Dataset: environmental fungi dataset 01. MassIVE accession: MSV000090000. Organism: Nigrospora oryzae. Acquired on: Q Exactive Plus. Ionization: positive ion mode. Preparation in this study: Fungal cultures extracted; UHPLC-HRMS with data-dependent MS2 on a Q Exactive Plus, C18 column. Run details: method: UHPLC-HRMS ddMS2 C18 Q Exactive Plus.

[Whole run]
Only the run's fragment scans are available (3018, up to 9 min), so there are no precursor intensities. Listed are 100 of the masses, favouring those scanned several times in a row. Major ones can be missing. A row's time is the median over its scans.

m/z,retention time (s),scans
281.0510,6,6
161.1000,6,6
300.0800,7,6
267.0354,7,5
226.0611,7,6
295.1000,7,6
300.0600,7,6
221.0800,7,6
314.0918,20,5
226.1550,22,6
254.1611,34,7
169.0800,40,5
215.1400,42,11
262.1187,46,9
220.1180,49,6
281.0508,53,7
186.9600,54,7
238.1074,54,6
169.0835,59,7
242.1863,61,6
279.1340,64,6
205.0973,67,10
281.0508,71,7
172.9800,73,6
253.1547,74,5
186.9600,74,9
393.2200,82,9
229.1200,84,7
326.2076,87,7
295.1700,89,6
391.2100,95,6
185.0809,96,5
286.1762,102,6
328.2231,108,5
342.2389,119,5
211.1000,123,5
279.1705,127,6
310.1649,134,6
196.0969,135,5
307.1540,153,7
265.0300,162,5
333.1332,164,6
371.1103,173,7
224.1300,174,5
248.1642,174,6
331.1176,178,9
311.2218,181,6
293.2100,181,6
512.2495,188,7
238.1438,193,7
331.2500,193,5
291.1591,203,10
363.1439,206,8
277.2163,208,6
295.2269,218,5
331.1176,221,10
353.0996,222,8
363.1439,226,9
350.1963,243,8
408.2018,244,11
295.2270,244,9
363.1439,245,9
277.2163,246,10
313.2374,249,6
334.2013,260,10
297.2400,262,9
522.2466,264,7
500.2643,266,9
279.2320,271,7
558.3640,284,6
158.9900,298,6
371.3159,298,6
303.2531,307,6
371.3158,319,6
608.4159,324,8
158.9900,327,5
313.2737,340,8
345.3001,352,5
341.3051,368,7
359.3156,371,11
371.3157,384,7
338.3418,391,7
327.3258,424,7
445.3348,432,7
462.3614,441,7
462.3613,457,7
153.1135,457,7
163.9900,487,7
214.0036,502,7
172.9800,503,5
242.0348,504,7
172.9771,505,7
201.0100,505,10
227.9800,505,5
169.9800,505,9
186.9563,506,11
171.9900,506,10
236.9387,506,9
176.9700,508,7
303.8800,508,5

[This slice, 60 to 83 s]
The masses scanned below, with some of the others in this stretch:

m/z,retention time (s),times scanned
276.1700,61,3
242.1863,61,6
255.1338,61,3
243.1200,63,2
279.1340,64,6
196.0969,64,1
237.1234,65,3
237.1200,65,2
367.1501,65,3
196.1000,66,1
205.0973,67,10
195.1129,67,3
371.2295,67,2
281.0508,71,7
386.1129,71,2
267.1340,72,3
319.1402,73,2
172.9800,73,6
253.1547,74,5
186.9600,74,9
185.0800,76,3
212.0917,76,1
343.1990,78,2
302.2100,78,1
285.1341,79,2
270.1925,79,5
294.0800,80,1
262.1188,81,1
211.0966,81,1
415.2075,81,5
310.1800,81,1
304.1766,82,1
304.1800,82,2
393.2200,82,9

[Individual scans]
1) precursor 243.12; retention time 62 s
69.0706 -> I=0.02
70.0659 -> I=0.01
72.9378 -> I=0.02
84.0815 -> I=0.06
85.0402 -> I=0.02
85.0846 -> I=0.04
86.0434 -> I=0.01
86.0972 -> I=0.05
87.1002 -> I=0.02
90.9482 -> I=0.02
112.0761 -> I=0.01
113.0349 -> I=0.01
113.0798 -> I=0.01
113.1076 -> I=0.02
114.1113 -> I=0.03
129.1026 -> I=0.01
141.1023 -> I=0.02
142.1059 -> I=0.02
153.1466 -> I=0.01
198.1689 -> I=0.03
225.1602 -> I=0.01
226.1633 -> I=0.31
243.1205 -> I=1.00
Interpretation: By mass alone: 141.1023 C7H13N2O+, 113.1076 C6H13N2+.

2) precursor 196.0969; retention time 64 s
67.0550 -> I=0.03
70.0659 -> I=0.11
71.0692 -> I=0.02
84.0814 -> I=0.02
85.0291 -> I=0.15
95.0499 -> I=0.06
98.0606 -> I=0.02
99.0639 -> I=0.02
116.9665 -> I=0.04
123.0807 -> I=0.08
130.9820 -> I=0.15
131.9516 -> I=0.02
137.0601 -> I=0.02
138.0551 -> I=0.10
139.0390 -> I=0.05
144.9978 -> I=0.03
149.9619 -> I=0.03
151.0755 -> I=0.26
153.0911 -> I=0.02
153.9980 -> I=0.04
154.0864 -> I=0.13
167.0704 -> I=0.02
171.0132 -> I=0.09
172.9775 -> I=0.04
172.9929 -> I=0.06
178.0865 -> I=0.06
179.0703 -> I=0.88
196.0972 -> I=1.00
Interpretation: By mass alone: 154.0864 C8H12NO2+, 139.0390 C7H7O3+, 138.0551 C7H8NO2+, 123.0807 C8H11O+.

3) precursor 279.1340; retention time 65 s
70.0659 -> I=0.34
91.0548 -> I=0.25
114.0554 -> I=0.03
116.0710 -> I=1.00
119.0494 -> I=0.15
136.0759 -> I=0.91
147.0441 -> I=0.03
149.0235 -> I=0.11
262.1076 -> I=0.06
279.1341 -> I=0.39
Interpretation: Level 2: tyrosyl-proline | C14H18N2O4 | [M+H]+ | NC(Cc1ccc(O)cc1)C(=O)N1CCCC1C(=O)O.
Fragment ions: 70.0659 C4H8N+ pyrrolinium (proline/pyrrolidine immonium); 91.0548 C7H7+ benzyl/tropylium; 114.0554 C5H8NO2+ loss of C9H11NO2; 116.0710 C5H10NO2+ loss of C9H9NO2; 119.0494 C8H7O+ loss of C6H12N2O3; 136.0759 C8H10NO+ tyrosine immonium; 147.0441 C9H7O2+ loss of C5H12N2O2; 262.1076 C14H16NO4+ loss of NH3; 279.1341 C14H19N2O4+ precursor

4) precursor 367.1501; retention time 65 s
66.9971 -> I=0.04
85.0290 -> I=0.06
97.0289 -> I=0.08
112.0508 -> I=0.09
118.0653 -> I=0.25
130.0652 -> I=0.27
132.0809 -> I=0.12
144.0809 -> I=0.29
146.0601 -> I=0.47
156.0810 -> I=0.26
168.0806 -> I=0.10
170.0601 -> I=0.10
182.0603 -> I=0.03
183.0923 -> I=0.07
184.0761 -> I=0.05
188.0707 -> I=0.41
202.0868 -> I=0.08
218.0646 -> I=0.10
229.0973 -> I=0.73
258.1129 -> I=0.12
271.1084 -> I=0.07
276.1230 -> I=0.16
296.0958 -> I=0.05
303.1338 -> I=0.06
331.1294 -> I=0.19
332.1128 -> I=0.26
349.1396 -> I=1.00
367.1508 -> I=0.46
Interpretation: Level 4: C17H22N2O7 | [M+H]+.
Fragment ions: 85.0290 C4H5O2+; 97.0289 C5H5O2+; 118.0653 C8H8N+; 130.0652 C9H8N+; 132.0809 C9H10N+; 144.0809 C10H10N+; 146.0601 C9H8NO+; 156.0810 C11H10N+; 168.0806 C12H10N+ loss of C5H13NO7; 170.0601 C11H8NO+ loss of C6H15NO6; 183.0923 C12H11N2+ loss of C5H12O7; 184.0761 C12H10NO+ loss of C5H13NO6; 188.0707 C11H10NO2+ loss of C6H13NO5; 202.0868 C12H12NO2+ loss of C5H11NO5; 229.0973 C13H13N2O2+ loss of C4H10O5; 258.1129 C15H16NO3+ loss of C2H7NO4; 271.1084 C15H15N2O3+; 276.1230 C15H18NO4+ loss of C2H5NO3; 303.1338 C16H19N2O4+ loss of CH2O2 + H2O; 331.1294 C17H19N2O5+ loss of 2 H2O; 332.1128 C17H18NO6+ loss of H2O + NH3; 349.1396 C17H21N2O6+ loss of H2O; 367.1508 C17H23N2O7+ precursor

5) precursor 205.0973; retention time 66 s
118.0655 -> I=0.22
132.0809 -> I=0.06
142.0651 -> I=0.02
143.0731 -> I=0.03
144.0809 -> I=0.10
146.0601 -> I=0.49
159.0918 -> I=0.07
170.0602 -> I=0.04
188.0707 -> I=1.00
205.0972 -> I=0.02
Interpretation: Tryptophan, C11H12N2O2, [M+H]+, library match (level 2). SMILES [nH]1cc(CC(N)C(=O)O)c2ccccc12 Ambiguous: O=C(O)CNCc1c[nH]c2ccccc12 fits too. Belongs to Organoheterocyclic compounds > Indoles and derivatives.
Fragment ions: 118.0655 C8H8N+ loss of C3H5NO2; 132.0809 C9H10N+ loss of C2H3NO2; 142.0651 C10H8N+ loss of CH5NO2; 144.0809 C10H10N+ loss of CH3NO2; 146.0601 C9H8NO+ loss of C2H5NO; 159.0918 C10H11N2+ loss of CH2O2; 170.0602 C11H8NO+ loss of H2O + NH3; 188.0707 C11H10NO2+ loss of NH3; 205.0972 C11H13N2O2+ precursor

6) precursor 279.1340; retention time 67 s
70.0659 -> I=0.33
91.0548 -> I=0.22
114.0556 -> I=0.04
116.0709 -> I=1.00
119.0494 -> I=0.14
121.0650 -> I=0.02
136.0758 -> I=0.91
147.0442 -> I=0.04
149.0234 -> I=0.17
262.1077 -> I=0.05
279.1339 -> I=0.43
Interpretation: Putatively tyrosyl-proline (C14H18N2O4, [M+H]+): c1(O)ccc(CC(N)C(=O)N2CCCC2C(=O)O)cc1.
Fragment ions: 70.0659 C4H8N+ pyrrolinium (proline/pyrrolidine immonium); 91.0548 C7H7+ benzyl/tropylium; 114.0556 C5H8NO2+ loss of C9H11NO2; 116.0709 C5H10NO2+ loss of C9H9NO2; 119.0494 C8H7O+ loss of C6H12N2O3; 121.0650 C8H9O+ loss of C6H10N2O3; 136.0758 C8H10NO+ tyrosine immonium; 147.0442 C9H7O2+ loss of C5H12N2O2; 262.1077 C14H16NO4+ loss of NH3; 279.1339 C14H19N2O4+ precursor

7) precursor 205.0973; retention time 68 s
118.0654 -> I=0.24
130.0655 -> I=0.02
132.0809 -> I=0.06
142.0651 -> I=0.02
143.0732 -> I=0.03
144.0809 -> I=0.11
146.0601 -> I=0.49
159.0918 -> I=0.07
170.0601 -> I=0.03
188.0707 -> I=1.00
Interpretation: Putatively Tryptophan (C11H12N2O2, [M+H]+): NC(Cc1c[nH]c2ccccc12)C(=O)O The spectrum does not separate it from O=C(O)CNCc1c[nH]c2ccccc12.
Fragment ions: 118.0654 C8H8N+ loss of C3H5NO2; 130.0655 C9H8N+ loss of C2H5NO2; 132.0809 C9H10N+ loss of C2H3NO2; 142.0651 C10H8N+ loss of CH5NO2; 144.0809 C10H10N+ loss of CH3NO2; 146.0601 C9H8NO+ loss of C2H5NO; 159.0918 C10H11N2+ loss of CH2O2; 170.0601 C11H8NO+ loss of H2O + NH3; 188.0707 C11H10NO2+ loss of NH3

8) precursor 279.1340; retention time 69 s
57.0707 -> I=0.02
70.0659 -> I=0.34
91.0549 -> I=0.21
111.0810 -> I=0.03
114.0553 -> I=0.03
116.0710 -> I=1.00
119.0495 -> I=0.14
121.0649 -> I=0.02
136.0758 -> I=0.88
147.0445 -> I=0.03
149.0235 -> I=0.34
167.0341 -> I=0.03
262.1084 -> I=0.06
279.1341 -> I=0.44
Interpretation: Neutral formula C14H18N2O4 ([M+H]+); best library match tyrosyl-proline, SMILES NC(Cc1ccc(O)cc1)C(=O)N1CCCC1C(=O)O.
Fragment ions: 70.0659 C4H8N+ pyrrolinium (proline/pyrrolidine immonium); 91.0549 C7H7+ benzyl/tropylium; 114.0553 C5H8NO2+ loss of C9H11NO2; 116.0710 C5H10NO2+ loss of C9H9NO2; 119.0495 C8H7O+ loss of C6H12N2O3; 121.0649 C8H9O+ loss of C6H10N2O3; 136.0758 C8H10NO+ tyrosine immonium; 147.0445 C9H7O2+ loss of C5H12N2O2; 262.1084 C14H16NO4+ loss of NH3; 279.1341 C14H19N2O4+ precursor

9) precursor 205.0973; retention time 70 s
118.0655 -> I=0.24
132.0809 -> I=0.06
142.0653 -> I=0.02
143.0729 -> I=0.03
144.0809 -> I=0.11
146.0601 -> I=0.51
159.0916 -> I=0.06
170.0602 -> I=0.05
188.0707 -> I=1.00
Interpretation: C11H12N2O2, seen as [M+H]+. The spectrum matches Tryptophan, NC(Cc1c[nH]c2ccccc12)C(=O)O (MSI level 2). Ambiguous: O=C(O)CNCc1c[nH]c2ccccc12 fits too.
Fragment ions: 118.0655 C8H8N+ loss of C3H5NO2; 132.0809 C9H10N+ loss of C2H3NO2; 142.0653 C10H8N+ loss of CH5NO2; 144.0809 C10H10N+ loss of CH3NO2; 146.0601 C9H8NO+ loss of C2H5NO; 159.0916 C10H11N2+ loss of CH2O2; 170.0602 C11H8NO+ loss of H2O + NH3; 188.0707 C11H10NO2+ loss of NH3

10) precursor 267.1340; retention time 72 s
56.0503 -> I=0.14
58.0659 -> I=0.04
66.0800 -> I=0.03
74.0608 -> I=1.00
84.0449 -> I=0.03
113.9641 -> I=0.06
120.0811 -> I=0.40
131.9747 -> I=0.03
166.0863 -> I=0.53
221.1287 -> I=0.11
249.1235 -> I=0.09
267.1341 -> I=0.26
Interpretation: Level 2: H-Thr-Phe-OH | C13H18N2O4 | [M+H]+ | CC(O)C(N)C(=O)NC(Cc1ccccc1)C(=O)O.
Fragment ions: 56.0503 C3H6N+; 58.0659 C3H8N+; 74.0608 C3H8NO+ loss of C10H11NO3; 84.0449 C4H6NO+ loss of C9H13NO3; 120.0811 C8H10N+ phenylalanine immonium; 166.0863 C9H12NO2+ loss of C4H7NO2; 221.1287 C12H17N2O2+ loss of CH2O2; 249.1235 C13H17N2O3+ loss of H2O; 267.1341 C13H19N2O4+ precursor

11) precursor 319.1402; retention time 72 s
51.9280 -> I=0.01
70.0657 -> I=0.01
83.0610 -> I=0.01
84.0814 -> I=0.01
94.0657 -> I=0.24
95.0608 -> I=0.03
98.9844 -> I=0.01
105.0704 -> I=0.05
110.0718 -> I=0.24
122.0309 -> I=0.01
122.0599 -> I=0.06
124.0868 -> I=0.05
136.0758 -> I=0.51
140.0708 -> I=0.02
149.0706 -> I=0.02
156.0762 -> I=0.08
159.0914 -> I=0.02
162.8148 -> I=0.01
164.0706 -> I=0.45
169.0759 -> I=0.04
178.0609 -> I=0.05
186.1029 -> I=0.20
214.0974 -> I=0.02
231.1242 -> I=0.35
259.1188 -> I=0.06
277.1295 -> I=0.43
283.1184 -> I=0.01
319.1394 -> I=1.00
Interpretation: By mass alone: 136.0758 C8H10NO+, 124.0868 C6H10N3+, 122.0599 C7H8NO+, 110.0718 C5H8N3+, 105.0704 C8H9+, 95.0608 C5H7N2+, 94.0657 C6H8N+. Often a marker: 136.0758 (tyrosine immonium), 110.0718 (histidine immonium); isomers are possible.

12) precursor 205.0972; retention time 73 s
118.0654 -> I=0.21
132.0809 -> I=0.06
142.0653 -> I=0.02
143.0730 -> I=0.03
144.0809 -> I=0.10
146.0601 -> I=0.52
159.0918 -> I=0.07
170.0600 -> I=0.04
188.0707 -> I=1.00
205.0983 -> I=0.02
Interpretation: Tryptophan, C11H12N2O2, [M+H]+, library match (level 2). SMILES NC(Cc1c[nH]c2ccccc12)C(=O)O Ambiguous: O=C(O)CNCc1c[nH]c2ccccc12 fits too.
Fragment ions: 118.0654 C8H8N+ loss of C3H5NO2; 132.0809 C9H10N+ loss of C2H3NO2; 142.0653 C10H8N+ loss of CH5NO2; 144.0809 C10H10N+ loss of CH3NO2; 146.0601 C9H8NO+ loss of C2H5NO; 159.0918 C10H11N2+ loss of CH2O2; 170.0600 C11H8NO+ loss of H2O + NH3; 188.0707 C11H10NO2+ loss of NH3; 205.0983 C11H13N2O2+ precursor

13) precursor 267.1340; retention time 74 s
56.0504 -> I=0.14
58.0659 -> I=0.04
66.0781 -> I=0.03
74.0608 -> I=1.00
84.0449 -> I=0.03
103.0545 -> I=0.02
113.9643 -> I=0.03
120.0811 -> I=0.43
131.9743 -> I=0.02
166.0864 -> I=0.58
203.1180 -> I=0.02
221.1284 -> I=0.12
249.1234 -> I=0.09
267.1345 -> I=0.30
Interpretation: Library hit: H-Thr-Phe-OH; C13H18N2O4; [M+H]+; CC(O)C(N)C(=O)NC(Cc1ccccc1)C(=O)O.
Fragment ions: 56.0504 C3H6N+; 58.0659 C3H8N+; 74.0608 C3H8NO+ loss of C10H11NO3; 84.0449 C4H6NO+ loss of C9H13NO3; 120.0811 C8H10N+ phenylalanine immonium; 166.0864 C9H12NO2+ loss of C4H7NO2; 203.1180 C12H15N2O+ loss of CH2O2 + H2O; 221.1284 C12H17N2O2+ loss of CH2O2; 249.1234 C13H17N2O3+ loss of H2O; 267.1345 C13H19N2O4+ precursor

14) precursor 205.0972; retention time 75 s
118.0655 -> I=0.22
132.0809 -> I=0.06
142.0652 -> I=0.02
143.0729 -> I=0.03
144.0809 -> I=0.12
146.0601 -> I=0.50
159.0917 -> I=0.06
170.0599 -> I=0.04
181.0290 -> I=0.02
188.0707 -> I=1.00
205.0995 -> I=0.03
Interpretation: Level 2: Tryptophan | C11H12N2O2 | [M+H]+ | c1[nH]c2ccccc2c1CC(N)C(=O)O The spectrum does not separate it from O=C(O)CNCc1c[nH]c2ccccc12.
Fragment ions: 118.0655 C8H8N+ loss of C3H5NO2; 132.0809 C9H10N+ loss of C2H3NO2; 142.0652 C10H8N+ loss of CH5NO2; 144.0809 C10H10N+ loss of CH3NO2; 146.0601 C9H8NO+ loss of C2H5NO; 159.0917 C10H11N2+ loss of CH2O2; 170.0599 C11H8NO+ loss of H2O + NH3; 188.0707 C11H10NO2+ loss of NH3; 205.0995 C11H13N2O2+ precursor

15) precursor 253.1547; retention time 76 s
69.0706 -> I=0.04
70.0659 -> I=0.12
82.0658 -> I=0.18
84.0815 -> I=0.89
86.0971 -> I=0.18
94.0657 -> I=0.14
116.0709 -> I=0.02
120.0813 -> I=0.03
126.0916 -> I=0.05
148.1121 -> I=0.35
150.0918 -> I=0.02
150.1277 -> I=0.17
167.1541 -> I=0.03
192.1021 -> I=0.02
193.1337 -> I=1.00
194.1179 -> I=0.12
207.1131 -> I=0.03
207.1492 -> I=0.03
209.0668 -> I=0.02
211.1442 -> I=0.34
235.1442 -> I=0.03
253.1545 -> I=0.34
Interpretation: By mass alone: 150.1277 C10H16N+, 148.1121 C10H14N+, 94.0657 C6H8N+, 86.0971 C5H12N+. Often a marker: 86.0971 (leucine or isoleucine immonium); isomers are possible.

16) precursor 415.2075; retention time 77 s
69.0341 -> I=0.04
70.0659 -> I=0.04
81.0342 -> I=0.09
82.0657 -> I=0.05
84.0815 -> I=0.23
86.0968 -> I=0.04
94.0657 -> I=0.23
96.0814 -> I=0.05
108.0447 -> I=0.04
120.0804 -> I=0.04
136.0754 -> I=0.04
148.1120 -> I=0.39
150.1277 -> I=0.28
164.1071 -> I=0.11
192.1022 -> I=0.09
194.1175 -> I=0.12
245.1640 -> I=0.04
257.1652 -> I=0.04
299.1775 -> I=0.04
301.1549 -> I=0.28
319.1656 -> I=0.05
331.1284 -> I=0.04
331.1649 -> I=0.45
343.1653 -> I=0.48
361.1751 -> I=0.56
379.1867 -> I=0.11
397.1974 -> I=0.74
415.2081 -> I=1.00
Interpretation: By mass alone: 164.1071 C10H14NO+, 150.1277 C10H16N+, 148.1120 C10H14N+, 108.0447 C6H6NO+, 96.0814 C6H10N+, 94.0657 C6H8N+, 86.0968 C5H12N+, 82.0657 C5H8N+.

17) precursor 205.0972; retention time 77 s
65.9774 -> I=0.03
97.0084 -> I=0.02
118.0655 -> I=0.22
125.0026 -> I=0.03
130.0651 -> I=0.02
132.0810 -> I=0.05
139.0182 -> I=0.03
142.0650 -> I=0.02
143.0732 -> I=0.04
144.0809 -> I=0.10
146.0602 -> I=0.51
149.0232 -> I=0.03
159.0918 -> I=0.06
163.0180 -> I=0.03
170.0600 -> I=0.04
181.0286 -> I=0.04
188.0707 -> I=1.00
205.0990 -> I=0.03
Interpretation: Tryptophan, C11H12N2O2, [M+H]+, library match (level 2). SMILES NC(Cc1c[nH]c2ccccc12)C(=O)O Ambiguous: O=C(O)CNCc1c[nH]c2ccccc12 fits too.
Fragment ions: 118.0655 C8H8N+ loss of C3H5NO2; 130.0651 C9H8N+ loss of C2H5NO2; 132.0810 C9H10N+ loss of C2H3NO2; 142.0650 C10H8N+ loss of CH5NO2; 144.0809 C10H10N+ loss of CH3NO2; 146.0602 C9H8NO+ loss of C2H5NO; 159.0918 C10H11N2+ loss of CH2O2; 170.0600 C11H8NO+ loss of H2O + NH3; 188.0707 C11H10NO2+ loss of NH3; 205.0990 C11H13N2O2+ precursor

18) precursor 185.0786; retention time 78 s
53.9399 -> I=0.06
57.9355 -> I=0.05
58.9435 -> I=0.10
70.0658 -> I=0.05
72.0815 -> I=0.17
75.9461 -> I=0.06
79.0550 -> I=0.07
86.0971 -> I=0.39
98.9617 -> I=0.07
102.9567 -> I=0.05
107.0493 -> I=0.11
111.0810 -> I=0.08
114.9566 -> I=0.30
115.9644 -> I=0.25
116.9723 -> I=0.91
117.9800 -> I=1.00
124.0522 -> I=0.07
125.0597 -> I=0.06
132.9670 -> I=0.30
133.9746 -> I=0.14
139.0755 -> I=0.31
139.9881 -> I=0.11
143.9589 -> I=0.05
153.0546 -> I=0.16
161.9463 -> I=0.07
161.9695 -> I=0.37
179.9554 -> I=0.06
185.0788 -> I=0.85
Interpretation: No annotation.

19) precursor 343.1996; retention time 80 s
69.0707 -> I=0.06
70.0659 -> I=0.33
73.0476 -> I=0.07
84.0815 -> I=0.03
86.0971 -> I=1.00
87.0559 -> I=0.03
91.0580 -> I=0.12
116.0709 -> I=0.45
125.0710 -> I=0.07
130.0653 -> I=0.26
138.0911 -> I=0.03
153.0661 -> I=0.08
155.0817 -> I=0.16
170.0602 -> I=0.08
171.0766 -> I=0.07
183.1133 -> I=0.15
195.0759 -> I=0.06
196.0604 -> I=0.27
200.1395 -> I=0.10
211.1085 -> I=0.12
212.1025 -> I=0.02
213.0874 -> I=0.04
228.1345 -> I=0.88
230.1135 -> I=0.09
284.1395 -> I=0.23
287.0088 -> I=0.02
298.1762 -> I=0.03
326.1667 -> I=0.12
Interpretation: By mass alone: 171.0766 C7H11N2O3+, 155.0817 C7H11N2O2+, 153.0661 C7H9N2O2+, 130.0653 C9H8N+, 125.0710 C6H9N2O+, 116.0709 C5H10NO2+, 86.0971 C5H12N+. Often a marker: 130.0653 (indole methylene), 86.0971 (leucine or isoleucine immonium); isomers are possible.

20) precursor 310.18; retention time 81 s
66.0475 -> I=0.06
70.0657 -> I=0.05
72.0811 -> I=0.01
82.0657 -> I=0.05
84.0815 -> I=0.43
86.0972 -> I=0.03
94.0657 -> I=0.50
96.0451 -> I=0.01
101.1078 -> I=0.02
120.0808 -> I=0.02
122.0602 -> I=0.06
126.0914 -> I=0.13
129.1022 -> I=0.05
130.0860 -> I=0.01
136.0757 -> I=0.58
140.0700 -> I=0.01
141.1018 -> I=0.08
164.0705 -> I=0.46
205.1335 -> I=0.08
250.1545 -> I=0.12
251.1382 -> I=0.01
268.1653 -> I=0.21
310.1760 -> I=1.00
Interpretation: By mass alone: 136.0757 C8H10NO+, 129.1022 C6H13N2O+, 126.0914 C7H12NO+, 122.0602 C7H8NO+, 94.0657 C6H8N+, 84.0815 C5H10N+, 82.0657 C5H8N+, 70.0657 C4H8N+. Often a marker: 136.0757 (tyrosine immonium), 84.0815 (lysine or pipecolate immonium); isomers are possible.

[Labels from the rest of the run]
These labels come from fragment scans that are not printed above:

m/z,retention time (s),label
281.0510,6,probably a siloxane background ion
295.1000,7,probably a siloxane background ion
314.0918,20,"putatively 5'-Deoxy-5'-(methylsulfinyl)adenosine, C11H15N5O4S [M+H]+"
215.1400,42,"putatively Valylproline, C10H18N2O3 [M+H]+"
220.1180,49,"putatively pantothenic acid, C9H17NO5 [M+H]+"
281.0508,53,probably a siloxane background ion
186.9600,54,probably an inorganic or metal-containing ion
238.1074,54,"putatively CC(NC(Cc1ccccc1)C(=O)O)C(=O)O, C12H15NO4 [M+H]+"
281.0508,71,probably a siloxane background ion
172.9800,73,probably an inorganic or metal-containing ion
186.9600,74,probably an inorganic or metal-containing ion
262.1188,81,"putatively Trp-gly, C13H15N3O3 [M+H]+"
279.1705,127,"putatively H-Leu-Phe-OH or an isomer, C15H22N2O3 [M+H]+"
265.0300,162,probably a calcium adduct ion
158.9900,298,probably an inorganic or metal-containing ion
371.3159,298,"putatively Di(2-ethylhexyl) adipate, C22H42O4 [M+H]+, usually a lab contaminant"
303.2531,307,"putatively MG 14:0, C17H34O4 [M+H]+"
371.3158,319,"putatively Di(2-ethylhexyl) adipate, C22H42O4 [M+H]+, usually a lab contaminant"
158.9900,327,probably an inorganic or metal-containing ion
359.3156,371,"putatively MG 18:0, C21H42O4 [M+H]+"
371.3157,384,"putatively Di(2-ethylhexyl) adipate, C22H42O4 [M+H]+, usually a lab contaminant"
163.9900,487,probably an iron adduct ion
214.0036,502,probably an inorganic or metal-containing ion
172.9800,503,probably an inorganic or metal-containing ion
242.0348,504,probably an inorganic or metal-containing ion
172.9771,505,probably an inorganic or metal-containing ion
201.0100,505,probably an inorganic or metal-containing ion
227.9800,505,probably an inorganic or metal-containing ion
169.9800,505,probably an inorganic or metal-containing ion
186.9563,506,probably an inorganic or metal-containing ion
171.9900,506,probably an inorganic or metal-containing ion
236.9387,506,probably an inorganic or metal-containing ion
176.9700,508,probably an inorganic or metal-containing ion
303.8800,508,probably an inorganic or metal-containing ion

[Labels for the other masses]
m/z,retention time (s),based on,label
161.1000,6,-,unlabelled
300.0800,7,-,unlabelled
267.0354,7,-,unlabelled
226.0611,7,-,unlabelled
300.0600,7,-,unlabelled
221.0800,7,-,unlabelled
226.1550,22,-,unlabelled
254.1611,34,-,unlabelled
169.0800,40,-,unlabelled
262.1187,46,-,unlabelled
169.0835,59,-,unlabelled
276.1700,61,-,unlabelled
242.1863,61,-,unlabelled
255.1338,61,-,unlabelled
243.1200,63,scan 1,unlabelled
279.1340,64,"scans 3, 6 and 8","putatively tyrosyl-proline, C14H18N2O4 [M+H]+"
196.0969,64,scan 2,unlabelled
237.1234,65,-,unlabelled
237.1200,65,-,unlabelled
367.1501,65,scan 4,probably C17H22N2O7 [M+H]+
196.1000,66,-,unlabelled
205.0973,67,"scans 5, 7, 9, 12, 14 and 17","putatively Tryptophan or an isomer, C11H12N2O2 [M+H]+"
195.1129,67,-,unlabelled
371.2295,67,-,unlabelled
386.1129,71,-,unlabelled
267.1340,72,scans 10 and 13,"putatively H-Thr-Phe-OH, C13H18N2O4 [M+H]+"
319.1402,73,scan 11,unlabelled
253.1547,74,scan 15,unlabelled
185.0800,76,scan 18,unlabelled
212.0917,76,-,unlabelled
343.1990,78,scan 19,unlabelled
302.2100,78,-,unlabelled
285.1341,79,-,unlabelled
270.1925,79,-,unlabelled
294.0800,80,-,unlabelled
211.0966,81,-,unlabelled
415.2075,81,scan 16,unlabelled
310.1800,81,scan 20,unlabelled
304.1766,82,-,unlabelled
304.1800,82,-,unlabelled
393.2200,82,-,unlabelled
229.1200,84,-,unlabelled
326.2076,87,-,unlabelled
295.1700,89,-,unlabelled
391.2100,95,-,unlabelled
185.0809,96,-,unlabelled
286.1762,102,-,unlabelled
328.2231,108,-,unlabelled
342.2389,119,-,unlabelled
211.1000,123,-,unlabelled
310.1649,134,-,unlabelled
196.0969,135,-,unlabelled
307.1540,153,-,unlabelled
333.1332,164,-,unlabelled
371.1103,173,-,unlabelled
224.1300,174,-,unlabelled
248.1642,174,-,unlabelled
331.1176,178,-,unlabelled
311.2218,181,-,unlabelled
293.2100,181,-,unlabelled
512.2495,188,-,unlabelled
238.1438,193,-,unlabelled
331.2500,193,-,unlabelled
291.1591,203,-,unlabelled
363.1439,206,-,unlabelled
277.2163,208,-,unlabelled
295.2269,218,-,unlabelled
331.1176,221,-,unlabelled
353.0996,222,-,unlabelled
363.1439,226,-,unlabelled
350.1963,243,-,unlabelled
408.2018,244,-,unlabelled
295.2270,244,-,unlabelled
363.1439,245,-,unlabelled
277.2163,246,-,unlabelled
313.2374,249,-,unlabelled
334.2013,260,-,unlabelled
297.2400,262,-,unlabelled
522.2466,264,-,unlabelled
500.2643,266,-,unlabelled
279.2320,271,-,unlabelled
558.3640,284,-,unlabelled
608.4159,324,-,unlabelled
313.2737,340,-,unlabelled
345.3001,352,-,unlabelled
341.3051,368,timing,probably [M+H-H2O]+ of the molecule that gives 359.3156 (putatively MG 18:0)
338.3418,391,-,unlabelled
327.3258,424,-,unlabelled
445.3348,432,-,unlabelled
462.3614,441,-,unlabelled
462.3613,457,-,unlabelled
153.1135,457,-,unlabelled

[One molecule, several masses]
- At 371 s, 2 masses probably come from one molecule, putatively MG 18:0 (C21H42O4): 359.3156 [M+H]+ and 341.3051 [M+H-H2O]+.